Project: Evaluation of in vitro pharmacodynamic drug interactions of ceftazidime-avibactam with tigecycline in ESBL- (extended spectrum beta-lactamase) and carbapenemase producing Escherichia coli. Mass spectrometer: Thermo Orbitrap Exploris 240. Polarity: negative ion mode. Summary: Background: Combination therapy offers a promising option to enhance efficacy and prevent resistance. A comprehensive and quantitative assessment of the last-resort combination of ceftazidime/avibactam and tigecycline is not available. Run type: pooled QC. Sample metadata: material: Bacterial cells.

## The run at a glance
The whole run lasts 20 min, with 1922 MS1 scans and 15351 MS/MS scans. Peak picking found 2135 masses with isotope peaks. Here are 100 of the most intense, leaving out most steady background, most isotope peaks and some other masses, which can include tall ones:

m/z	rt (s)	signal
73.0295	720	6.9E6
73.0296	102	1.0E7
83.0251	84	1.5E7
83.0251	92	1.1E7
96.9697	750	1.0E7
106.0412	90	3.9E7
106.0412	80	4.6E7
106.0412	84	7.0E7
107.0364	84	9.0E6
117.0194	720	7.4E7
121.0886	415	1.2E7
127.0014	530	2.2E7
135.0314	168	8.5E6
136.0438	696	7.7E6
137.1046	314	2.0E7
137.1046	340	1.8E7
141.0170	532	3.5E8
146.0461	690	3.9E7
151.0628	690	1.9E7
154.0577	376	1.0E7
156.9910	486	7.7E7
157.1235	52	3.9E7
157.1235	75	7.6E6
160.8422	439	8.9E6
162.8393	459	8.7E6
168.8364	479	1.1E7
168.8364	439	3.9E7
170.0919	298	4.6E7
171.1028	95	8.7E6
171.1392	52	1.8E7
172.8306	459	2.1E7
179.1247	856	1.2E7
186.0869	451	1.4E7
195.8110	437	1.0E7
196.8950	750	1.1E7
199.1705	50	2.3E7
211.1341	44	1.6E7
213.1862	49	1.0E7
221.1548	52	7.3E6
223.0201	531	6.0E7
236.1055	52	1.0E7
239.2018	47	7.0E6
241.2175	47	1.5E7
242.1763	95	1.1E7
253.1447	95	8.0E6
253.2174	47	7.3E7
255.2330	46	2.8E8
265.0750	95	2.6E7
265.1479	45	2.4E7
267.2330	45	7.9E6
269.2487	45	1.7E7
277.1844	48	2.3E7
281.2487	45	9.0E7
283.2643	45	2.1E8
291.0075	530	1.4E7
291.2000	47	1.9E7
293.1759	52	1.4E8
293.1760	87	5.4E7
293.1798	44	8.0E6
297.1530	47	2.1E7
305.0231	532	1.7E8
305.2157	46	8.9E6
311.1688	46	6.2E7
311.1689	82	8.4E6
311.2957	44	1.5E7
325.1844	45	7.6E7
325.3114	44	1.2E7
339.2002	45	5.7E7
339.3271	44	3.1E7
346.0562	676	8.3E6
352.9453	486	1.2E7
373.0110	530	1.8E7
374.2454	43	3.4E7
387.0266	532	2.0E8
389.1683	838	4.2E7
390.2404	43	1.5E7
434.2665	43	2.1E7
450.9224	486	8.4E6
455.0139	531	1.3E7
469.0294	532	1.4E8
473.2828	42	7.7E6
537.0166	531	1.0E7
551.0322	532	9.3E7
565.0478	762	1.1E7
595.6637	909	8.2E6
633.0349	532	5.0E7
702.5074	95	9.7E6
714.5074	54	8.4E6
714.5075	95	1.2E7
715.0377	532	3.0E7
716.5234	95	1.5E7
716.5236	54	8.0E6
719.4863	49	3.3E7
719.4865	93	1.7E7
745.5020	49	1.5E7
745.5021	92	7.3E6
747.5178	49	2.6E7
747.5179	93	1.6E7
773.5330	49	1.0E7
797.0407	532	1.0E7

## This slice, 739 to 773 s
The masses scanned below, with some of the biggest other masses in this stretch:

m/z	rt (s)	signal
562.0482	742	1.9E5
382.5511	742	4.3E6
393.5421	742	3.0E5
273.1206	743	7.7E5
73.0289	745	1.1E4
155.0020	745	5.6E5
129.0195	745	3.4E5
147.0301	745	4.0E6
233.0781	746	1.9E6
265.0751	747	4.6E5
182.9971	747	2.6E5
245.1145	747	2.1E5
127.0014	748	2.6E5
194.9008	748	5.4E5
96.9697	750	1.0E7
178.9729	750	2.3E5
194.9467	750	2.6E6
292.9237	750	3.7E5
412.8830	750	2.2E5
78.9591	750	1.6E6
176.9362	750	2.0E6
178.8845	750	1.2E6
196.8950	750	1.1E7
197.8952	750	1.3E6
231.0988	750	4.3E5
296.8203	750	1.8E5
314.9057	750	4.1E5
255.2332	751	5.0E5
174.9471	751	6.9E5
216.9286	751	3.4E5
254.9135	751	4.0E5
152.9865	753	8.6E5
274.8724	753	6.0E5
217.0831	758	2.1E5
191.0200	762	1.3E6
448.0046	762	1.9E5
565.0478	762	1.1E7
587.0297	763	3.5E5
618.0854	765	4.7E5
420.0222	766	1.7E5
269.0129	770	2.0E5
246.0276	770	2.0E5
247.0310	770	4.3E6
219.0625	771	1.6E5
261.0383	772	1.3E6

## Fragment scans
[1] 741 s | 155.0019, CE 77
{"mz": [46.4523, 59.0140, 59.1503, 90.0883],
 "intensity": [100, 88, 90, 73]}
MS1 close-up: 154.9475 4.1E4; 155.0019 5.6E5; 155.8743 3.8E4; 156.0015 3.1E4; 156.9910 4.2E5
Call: Tentative composition C3H7O5S-. This scan alone may not settle the call.

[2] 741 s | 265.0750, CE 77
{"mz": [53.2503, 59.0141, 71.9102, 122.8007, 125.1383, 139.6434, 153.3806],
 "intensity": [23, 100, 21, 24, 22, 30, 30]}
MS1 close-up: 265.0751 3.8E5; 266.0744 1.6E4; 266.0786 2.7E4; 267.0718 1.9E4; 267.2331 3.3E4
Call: Tentative composition C10H17O6S-. This scan alone may not settle the call. Some main peaks are unassigned, so the spectrum may be mixed.

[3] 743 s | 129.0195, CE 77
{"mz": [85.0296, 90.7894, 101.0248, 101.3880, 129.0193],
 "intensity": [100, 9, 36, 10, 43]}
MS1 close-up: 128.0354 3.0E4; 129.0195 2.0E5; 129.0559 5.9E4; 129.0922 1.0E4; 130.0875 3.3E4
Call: C5H5O4-; most likely C5H6O4 as [M-H]-. No structure assigned. Confidence 0.97.
Peak formulas, by exact mass:
85.0296 = C4H5O2- loss of CO2
101.0248 = C4H5O3- loss of CO
129.0193 = C5H5O4- (precursor)
Ranked candidates for C5H6O4 [M-H]-:
2,5-dioxopentanoic acid, O=CCCC(=O)C(=O)O 10%
Acetylpyruvic acid, CC(=O)CC(=O)C(=O)O 4%
something else 86%

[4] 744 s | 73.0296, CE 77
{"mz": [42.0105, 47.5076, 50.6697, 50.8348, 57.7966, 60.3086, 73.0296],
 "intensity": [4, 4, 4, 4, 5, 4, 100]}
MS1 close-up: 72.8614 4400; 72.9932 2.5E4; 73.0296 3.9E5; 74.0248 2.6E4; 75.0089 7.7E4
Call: The ion is C3H5O2-. This scan alone may not settle the call.

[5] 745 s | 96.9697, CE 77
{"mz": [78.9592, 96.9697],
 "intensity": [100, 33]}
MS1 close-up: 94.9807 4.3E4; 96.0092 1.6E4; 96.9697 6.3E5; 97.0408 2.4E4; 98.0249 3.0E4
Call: Tentative composition CH2ClO3-. This scan alone may not settle the call. Confidence 0.83.
Peak formulas, by exact mass:
78.9592 = CClO2- loss of H2O
96.9697 = CH2ClO3- (precursor)
Ranked candidates for CH3ClO3 [M-H]-:
chloromethanetriol, OC(O)(O)Cl 26%
something else 74%

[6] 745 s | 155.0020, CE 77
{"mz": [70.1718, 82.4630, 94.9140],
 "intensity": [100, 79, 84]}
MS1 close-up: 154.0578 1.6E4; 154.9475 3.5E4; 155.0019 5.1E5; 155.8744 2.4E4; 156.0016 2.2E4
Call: Tentative composition C3H7O5S-. This scan alone may not settle the call. Some main peaks are unassigned, so the spectrum may be mixed.

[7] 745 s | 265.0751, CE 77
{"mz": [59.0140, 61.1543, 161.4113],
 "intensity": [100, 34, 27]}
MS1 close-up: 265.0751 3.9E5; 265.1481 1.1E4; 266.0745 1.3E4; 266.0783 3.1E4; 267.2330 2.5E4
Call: Tentative composition C10H17O6S-. This scan alone may not settle the call. Confidence 0.88.
Peak formulas, by exact mass:
59.0140 = C2H3O2-

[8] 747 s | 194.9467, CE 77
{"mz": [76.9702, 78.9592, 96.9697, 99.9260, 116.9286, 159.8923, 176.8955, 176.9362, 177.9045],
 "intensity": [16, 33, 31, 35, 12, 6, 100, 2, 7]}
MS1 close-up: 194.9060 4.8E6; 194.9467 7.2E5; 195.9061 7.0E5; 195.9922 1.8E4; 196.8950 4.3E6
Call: Reads as inorganic or metal-containing ion. Confidence 0.80. The spectrum may be mixed.

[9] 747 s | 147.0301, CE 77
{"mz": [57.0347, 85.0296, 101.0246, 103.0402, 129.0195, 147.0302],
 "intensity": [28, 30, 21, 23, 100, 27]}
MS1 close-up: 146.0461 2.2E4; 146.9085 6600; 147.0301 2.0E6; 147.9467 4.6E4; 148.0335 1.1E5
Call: Putatively 2-Hydroxyglutaric acid (C5H8O5, [M-H]-): O=C(O)CCC(O)C(=O)O Could also be 3-Hydroxyglutaric acid (O=C(O)CC(O)CC(=O)O).
Peak formulas, by exact mass:
57.0347 = C3H5O- loss of C2H2O4
85.0296 = C4H5O2- loss of CH2O3
101.0246 = C4H5O3- loss of CH2O2
103.0402 = C4H7O3- loss of CO2
129.0195 = C5H5O4- loss of H2O
147.0302 = C5H7O5- (precursor)

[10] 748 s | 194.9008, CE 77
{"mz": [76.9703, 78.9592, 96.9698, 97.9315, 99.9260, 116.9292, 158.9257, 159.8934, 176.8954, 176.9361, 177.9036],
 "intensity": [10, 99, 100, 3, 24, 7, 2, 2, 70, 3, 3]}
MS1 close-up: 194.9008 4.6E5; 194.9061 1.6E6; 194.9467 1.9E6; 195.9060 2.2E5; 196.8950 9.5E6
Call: Reads as inorganic or metal-containing ion. Confidence 0.80. The spectrum may be mixed.

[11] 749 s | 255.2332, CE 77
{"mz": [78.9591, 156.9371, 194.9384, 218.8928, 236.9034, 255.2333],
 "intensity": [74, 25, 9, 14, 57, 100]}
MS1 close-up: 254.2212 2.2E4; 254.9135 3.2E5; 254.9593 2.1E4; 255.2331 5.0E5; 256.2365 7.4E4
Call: Tentative composition C16H31O2-. Some main peaks are unassigned, so the spectrum may be mixed.

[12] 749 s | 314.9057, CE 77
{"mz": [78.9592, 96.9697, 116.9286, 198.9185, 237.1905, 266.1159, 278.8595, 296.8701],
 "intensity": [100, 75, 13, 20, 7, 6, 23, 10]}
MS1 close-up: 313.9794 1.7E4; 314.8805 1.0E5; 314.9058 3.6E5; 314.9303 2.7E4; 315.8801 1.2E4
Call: Reads as inorganic or metal-containing ion. Confidence 0.80.

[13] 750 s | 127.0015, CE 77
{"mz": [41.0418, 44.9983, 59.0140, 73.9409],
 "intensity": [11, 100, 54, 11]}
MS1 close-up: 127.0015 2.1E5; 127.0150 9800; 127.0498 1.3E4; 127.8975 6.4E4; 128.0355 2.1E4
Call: Probably not a sample metabolite as such: salt cluster ion, C3H4O4Na-. This scan alone may not settle the call. Confidence 0.95.

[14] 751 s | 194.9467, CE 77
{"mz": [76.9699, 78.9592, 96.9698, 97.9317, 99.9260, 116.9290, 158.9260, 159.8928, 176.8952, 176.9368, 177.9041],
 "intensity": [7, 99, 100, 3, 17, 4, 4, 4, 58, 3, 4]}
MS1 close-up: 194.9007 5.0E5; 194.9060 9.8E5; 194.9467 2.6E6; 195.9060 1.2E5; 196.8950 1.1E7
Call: Reads as inorganic or metal-containing ion. Confidence 0.80.

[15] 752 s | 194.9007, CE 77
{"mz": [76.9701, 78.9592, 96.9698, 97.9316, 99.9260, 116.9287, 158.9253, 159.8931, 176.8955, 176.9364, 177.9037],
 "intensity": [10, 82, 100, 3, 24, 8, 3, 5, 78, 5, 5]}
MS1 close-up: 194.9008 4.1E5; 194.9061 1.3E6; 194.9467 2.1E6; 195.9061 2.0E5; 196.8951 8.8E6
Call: Reads as inorganic or metal-containing ion. Confidence 0.80. The spectrum may be mixed.

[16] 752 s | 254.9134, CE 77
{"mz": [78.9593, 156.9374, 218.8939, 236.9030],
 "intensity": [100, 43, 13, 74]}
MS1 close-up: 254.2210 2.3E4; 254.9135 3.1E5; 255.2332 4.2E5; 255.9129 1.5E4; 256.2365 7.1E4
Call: Reads as inorganic or metal-containing ion. Confidence 0.80. The spectrum may be mixed.

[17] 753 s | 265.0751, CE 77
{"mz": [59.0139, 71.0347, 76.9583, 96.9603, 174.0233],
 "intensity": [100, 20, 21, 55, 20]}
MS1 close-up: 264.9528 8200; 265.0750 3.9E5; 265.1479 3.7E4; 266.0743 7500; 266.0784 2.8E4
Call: Tentative composition C10H17O6S-. Confidence 0.62.
Peak formulas, by exact mass:
59.0139 = C2H3O2-
96.9603 = HO4S-

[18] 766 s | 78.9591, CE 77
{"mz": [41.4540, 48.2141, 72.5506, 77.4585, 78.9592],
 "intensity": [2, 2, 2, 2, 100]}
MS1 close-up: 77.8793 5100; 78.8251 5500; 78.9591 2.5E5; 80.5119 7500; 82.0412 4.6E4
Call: This mass peaks at the same time as that of scan 5, which has this ion among its fragments, so it may be a piece formed before the scan. From this scan alone: Tentative composition CClO2-. This scan alone may not settle the call.

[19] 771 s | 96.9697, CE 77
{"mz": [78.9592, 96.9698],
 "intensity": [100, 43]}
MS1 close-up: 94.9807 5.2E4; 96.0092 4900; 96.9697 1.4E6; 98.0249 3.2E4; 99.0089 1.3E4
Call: The ion is CH2ClO3-. This scan alone may not settle the call. Confidence 0.92.
Peak formulas, by exact mass:
78.9592 = CClO2- loss of H2O
96.9698 = CH2ClO3- (precursor)
Ranked candidates for CH3ClO3 [M-H]-:
chloromethanetriol, OC(O)(O)Cl 22%
something else 78%

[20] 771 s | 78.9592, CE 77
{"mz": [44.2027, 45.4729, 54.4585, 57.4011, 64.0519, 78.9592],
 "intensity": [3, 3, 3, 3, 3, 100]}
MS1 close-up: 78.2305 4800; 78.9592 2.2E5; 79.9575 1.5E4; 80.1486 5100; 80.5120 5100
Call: This mass peaks at the same time as that of scan 5, whose fragments include this mass, so it may be a piece broken off in the ion source. Without that clue: Tentative composition CClO2-. This scan alone may not settle the call.

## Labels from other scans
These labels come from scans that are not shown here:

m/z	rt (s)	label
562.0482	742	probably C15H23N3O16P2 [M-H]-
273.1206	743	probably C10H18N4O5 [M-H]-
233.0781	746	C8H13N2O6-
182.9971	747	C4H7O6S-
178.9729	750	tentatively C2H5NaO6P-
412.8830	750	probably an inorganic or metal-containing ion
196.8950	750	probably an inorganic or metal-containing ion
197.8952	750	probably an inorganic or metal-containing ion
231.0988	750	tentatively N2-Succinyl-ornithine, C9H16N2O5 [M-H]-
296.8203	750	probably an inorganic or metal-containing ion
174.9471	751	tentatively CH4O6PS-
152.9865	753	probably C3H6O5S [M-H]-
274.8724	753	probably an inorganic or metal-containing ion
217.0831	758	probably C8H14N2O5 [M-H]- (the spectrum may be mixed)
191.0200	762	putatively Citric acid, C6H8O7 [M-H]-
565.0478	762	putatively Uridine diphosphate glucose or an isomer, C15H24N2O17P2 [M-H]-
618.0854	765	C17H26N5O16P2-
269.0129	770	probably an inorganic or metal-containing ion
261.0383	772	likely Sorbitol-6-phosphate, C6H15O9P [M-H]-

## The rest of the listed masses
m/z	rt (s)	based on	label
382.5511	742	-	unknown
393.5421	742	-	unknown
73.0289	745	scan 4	probably C3H5O2-
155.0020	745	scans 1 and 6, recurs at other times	tentatively C3H7O5S- (perhaps background, or a peak's tail)
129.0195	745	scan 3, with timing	probably [M-H-H2O]- of the molecule that gives 147.0301 (putatively 2-Hydroxyglutaric acid or an isomer)
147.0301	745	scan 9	putatively 2-Hydroxyglutaric acid or an isomer, C5H8O5 [M-H]-
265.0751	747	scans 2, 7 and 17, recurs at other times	tentatively C10H17O6S- (the spectrum may be mixed) (perhaps background, or a peak's tail)
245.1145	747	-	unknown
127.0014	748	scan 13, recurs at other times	probably a salt cluster ion (perhaps background, or a peak's tail)
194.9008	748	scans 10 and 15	probably an inorganic or metal-containing ion
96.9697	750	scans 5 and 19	tentatively CH2ClO3-
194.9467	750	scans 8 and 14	probably an inorganic or metal-containing ion
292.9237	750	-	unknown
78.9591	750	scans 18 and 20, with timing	CClO2-, probably an in-source fragment of the molecule that gives 96.9697 (tentatively CH2ClO3-)
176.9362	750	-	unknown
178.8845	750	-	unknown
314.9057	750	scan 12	probably an inorganic or metal-containing ion
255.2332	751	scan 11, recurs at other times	tentatively C16H31O2- (the spectrum may be mixed) (perhaps background, or a peak's tail)
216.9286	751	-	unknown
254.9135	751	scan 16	probably an inorganic or metal-containing ion
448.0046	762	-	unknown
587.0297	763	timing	probably [M+Na-2H]- of the molecule that gives 565.0478 (putatively Uridine diphosphate glucose or an isomer)
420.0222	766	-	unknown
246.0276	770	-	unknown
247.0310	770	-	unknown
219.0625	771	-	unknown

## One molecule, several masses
- At 745 s, 2 masses probably come from one molecule, putatively 2-Hydroxyglutaric acid or an isomer (C5H8O5): 147.0301 [M-H]- and 129.0195 [M-H-H2O]-.
- At 762 s, 2 masses probably come from one molecule, putatively Uridine diphosphate glucose or an isomer (C15H24N2O17P2): 565.0478 [M-H]- and 587.0297 [M+Na-2H]-.